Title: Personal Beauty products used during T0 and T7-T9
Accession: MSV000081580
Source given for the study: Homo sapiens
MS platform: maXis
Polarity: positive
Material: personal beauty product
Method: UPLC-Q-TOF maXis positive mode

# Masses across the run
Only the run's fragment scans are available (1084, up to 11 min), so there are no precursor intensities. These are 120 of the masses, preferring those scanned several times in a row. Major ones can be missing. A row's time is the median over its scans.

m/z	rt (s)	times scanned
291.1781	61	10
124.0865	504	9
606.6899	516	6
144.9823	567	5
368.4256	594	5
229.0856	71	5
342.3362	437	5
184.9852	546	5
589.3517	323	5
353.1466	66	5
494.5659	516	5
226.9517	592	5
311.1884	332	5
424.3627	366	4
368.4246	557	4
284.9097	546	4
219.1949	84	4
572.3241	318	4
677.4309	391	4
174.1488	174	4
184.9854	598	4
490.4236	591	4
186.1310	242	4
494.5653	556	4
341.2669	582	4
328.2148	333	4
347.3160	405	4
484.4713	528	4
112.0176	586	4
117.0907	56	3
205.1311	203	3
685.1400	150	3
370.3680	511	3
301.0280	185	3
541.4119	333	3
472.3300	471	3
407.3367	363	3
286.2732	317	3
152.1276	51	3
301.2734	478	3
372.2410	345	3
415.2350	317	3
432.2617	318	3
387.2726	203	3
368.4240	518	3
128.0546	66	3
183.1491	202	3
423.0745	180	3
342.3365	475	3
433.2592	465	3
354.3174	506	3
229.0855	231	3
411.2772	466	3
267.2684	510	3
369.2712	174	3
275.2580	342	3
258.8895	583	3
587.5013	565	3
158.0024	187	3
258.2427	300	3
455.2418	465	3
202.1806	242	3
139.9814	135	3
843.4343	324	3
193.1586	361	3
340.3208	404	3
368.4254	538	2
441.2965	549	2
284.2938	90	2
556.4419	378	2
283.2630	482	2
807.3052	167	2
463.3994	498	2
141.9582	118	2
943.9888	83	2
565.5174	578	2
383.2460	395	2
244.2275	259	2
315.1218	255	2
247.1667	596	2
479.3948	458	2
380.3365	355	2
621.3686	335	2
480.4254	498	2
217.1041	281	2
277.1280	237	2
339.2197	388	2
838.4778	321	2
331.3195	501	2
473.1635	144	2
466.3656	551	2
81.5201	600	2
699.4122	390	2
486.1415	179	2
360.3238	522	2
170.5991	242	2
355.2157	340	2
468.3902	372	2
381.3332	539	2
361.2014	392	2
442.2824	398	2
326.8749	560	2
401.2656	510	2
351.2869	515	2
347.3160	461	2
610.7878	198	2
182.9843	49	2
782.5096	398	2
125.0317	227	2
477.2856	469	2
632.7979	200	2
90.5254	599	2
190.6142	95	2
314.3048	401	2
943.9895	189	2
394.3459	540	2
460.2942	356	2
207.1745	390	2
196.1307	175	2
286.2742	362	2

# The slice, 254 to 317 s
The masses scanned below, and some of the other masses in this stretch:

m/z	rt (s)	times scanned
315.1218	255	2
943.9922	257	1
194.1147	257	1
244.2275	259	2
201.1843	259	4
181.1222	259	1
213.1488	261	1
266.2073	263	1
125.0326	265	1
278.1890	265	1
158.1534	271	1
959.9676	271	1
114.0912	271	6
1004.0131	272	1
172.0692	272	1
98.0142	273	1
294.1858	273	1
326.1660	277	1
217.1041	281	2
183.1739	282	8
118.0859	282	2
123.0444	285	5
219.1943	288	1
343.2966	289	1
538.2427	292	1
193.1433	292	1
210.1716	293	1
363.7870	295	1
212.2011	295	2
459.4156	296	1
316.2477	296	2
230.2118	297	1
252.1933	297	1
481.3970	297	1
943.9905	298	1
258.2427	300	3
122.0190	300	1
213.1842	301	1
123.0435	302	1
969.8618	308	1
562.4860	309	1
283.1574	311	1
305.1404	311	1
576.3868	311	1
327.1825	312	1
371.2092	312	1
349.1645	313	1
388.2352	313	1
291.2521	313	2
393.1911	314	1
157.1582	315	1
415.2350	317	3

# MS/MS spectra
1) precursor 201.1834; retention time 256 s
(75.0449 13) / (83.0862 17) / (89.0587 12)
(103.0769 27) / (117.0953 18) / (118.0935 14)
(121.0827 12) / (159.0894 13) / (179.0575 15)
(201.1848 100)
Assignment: Tentative composition C12H25O2+. A better scan would help confirm this. Some main peaks are unassigned, so the spectrum may be mixed.

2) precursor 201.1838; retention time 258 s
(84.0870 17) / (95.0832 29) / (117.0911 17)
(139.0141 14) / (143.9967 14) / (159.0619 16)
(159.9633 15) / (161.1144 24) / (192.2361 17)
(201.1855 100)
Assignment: Tentative composition C12H25O2+. A better scan would help confirm this. Some main peaks are unassigned, so the spectrum may be mixed.

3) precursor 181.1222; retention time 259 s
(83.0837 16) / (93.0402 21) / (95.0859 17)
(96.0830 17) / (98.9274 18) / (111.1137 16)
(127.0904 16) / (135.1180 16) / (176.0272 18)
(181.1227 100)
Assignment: Tentative composition C11H17O2+. Some main peaks are unassigned, so the spectrum may be mixed.

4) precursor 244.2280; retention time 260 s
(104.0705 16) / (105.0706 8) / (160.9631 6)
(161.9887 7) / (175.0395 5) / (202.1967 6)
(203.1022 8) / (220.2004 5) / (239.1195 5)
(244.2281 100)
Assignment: Small ions: 104.0705 C4H10NO2+.

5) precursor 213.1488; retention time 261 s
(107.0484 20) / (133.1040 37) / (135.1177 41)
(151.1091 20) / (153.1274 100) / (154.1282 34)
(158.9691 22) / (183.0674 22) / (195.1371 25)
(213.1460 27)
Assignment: [M+H]+ of C12H20O3; best candidate, uncertain: Dihydrojasmonic Acid, CCCCCC1C(=O)CCC1CC(=O)O. Some main peaks are unassigned, so the spectrum may be mixed.

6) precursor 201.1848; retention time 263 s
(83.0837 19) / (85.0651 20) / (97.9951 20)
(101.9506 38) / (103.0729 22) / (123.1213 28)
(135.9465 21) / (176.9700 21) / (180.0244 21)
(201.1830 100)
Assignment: Tentative composition C12H25O2+. Some main peaks are unassigned, so the spectrum may be mixed.

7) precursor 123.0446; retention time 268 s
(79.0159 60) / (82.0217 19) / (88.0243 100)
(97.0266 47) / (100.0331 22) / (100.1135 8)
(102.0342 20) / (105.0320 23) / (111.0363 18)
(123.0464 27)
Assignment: Tentative composition C7H7O2+. This spectrum alone may not be enough to confirm it. Some main peaks are unassigned, so the spectrum may be mixed.

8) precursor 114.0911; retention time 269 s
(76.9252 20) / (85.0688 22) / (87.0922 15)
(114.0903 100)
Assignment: Tentative composition C6H12NO+.

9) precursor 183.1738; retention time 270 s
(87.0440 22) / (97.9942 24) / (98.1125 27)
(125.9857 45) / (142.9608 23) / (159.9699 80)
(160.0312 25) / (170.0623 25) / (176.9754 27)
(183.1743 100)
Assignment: Unknown.

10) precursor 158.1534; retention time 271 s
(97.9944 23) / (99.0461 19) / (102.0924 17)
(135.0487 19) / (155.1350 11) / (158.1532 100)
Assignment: Tentative composition C9H20NO+. A better scan would help confirm this.

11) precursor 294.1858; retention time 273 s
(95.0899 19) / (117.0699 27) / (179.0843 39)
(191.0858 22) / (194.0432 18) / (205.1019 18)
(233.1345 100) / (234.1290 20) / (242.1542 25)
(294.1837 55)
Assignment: Composition C20H24NO+; not identified further.

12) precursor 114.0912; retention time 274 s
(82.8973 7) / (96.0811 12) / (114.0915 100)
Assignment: Likely formula C6H11NO ([M+H]+, ion C6H12NO+). A better scan would help confirm this. Confidence 0.88.
Fragment ions: 114.0915: C6H12NO+ precursor | 96.0811: C6H10N+ loss of H2O

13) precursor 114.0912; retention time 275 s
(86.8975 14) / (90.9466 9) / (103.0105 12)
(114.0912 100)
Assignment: Tentative composition C6H12NO+.

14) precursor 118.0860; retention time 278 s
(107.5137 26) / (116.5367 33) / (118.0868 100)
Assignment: Tentative composition C5H12NO2+. A better scan would help confirm this.

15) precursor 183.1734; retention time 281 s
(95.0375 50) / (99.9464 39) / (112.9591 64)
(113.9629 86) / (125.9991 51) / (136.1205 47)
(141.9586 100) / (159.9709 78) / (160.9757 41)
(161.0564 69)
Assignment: Tentative composition C12H23O+. A better scan would help confirm this. Some main peaks are unassigned, so the spectrum may be mixed.

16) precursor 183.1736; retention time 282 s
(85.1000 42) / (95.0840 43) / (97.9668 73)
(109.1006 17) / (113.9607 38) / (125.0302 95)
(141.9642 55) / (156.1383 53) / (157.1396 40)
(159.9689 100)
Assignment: Tentative composition C12H23O+. A better scan would help confirm this. Some main peaks are unassigned, so the spectrum may be mixed.

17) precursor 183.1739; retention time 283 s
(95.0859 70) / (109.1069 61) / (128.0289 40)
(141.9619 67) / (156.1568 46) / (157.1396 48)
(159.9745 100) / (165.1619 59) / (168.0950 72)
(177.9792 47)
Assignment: Tentative composition C12H23O+. A better scan would help confirm this. Some main peaks are unassigned, so the spectrum may be mixed.

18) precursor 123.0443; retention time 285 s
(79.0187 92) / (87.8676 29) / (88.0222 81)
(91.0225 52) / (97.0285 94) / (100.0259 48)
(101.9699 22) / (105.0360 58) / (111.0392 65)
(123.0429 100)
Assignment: Tentative composition C7H7O2+. This spectrum alone may not be enough to confirm it.

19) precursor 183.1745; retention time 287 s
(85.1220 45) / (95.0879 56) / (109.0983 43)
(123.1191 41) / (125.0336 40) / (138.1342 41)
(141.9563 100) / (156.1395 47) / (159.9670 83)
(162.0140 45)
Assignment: Tentative composition C12H23O+. Some main peaks are unassigned, so the spectrum may be mixed.

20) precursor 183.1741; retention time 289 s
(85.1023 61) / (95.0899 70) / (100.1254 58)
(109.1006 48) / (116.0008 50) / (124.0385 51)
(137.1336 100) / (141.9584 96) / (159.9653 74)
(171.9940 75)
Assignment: Tentative composition C12H23O+. Some main peaks are unassigned, so the spectrum may be mixed.

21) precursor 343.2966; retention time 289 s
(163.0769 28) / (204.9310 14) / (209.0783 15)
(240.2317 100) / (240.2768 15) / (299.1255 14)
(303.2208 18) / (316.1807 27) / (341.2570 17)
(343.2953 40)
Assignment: Tentative composition C19H39N2O3+. Some main peaks are unassigned, so the spectrum may be mixed.

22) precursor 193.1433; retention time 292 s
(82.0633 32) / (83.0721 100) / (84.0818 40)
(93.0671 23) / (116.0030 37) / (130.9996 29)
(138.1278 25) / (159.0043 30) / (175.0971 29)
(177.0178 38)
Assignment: Small ions: 138.1278 C9H16N+, 84.0818 C5H10N+.

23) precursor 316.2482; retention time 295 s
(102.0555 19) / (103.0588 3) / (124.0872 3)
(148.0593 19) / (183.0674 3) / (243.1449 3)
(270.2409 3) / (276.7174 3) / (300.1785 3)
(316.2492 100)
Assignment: Tentative composition C17H34NO4+. Confidence 0.77. Likely class: Carboxylic acids and derivatives.
Fragment ions: 316.2492: C17H34NO4+ precursor | 270.2409: C16H32NO2+ loss of CH2O2 | 148.0593: C5H10NO4+ loss of C12H24 | 102.0555: C4H8NO2+

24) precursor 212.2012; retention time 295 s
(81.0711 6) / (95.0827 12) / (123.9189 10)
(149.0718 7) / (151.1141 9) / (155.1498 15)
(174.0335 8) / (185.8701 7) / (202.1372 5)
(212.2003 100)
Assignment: Small ions: 81.0711 C6H9+.

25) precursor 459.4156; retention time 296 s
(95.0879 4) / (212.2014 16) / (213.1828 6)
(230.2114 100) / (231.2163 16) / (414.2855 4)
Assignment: Possibly a dimer of the ion at 230.2114. Tentative formulas, best first: C26H55N2O4+ 0.09.

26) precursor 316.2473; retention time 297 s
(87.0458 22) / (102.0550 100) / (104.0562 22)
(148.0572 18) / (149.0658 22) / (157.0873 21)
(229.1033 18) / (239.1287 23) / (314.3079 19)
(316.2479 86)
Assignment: Tentative composition C17H34NO4+. A better scan would help confirm this.

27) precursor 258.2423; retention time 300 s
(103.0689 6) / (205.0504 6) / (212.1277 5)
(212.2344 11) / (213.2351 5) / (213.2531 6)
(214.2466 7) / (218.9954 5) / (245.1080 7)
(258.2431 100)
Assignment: Tentative composition C15H32NO2+. A better scan would help confirm this.

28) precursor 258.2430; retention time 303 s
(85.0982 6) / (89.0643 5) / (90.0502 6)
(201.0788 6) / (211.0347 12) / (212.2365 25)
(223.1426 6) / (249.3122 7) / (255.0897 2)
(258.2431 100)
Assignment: Tentative composition C15H32NO2+.

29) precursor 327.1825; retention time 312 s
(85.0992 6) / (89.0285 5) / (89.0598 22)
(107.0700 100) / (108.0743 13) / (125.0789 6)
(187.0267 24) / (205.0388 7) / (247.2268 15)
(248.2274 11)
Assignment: Mass differences fit SO3 to 247.2268. Small ions: 107.0700 C4H11O3+, 89.0598 C4H9O2+.

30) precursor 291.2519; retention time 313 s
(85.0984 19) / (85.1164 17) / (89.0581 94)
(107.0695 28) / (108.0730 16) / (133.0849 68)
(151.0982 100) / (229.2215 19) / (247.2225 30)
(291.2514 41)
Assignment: Tentative composition C16H35O4+. A better scan would help confirm this. Some main peaks are unassigned, so the spectrum may be mixed.

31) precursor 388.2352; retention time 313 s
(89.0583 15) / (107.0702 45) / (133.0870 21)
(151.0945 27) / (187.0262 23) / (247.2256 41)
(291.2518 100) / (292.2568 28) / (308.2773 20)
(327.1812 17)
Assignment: Mass differences fit SO3 to 308.2773. Small ions: 107.0702 C4H11O3+, 89.0583 C4H9O2+.

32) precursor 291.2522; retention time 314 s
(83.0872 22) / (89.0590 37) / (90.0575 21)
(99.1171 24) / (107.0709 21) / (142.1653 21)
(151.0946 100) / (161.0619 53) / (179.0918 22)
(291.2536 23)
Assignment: Tentative composition C16H35O4+. Some main peaks are unassigned, so the spectrum may be mixed.

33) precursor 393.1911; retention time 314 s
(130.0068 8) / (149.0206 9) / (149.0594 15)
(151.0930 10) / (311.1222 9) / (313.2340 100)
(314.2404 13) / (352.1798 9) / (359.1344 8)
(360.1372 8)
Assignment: Likely formula C16H34O7S ([M+Na]+, ion C16H34NaO7S+). Confidence 0.86. Likely class: Organic sulfuric acids and derivatives. This ion alone may not settle the call.
Fragment ions: 313.2340: C16H34NaO4+ loss of SO3 | 149.0594: C9H9O2+

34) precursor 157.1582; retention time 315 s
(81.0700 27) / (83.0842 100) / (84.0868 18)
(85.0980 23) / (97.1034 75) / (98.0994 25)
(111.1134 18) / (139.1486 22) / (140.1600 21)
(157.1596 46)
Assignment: Composition C10H21O+; not identified further. This ion alone may not settle the call.

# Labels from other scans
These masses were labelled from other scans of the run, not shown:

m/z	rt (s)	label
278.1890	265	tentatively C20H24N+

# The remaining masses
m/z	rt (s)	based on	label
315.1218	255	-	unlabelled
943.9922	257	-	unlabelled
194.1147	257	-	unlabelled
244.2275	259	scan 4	unlabelled
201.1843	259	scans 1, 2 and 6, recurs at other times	tentatively C12H25O2+ (the spectrum may be mixed) (perhaps background, or a peak's tail)
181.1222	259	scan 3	tentatively C11H17O2+ (the spectrum may be mixed)
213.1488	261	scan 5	tentatively Dihydrojasmonic Acid, C12H20O3 [M+H]+ (the spectrum may be mixed)
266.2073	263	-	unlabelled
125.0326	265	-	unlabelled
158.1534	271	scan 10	tentatively C9H20NO+
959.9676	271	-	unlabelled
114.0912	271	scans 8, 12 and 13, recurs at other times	probably C6H11NO [M+H]+ (perhaps background, or a peak's tail)
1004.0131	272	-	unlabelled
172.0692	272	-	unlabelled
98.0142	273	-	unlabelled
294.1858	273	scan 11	probably C20H24NO+
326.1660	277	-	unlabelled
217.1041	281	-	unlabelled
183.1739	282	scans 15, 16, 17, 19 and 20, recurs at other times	tentatively C12H23O+ (the spectrum may be mixed) (perhaps background, or a peak's tail)
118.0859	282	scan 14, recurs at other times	tentatively C5H12NO2+ (perhaps background, or a peak's tail)
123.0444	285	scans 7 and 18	tentatively C7H7O2+ (the spectrum may be mixed)
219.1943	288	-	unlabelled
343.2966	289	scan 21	tentatively C19H39N2O3+ (the spectrum may be mixed)
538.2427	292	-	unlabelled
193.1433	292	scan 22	unlabelled
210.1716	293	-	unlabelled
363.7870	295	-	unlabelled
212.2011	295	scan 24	unlabelled
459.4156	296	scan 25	unlabelled
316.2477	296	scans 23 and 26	tentatively C17H34NO4+
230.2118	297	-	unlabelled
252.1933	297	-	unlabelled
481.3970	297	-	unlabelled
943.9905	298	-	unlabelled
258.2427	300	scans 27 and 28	tentatively C15H32NO2+
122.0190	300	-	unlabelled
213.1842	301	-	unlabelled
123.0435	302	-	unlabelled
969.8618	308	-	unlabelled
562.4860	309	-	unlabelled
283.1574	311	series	likely a PEG-type polymer or detergent, in a series with steps of C2H4O
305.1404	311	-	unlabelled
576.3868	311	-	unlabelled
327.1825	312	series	likely a PEG-type polymer or detergent, in a series with steps of C2H4O
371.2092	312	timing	probably [M+H]+ of the molecule that gives 393.1911 (C16H34O7S)
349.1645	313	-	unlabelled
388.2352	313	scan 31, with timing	probably [M+NH4]+ of the molecule that gives 393.1911 (C16H34O7S)
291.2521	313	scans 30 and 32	tentatively C16H35O4+ (the spectrum may be mixed)
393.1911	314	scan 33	probably C16H34O7S [M+Na]+
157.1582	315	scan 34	probably C10H21O+
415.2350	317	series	likely a PEG-type polymer or detergent, in a series with steps of C2H4O

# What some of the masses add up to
- At 314 s, 3 masses probably come from one molecule, C16H34O7S: 393.1911 [M+Na]+, 371.2092 [M+H]+ and 388.2352 [M+NH4]+.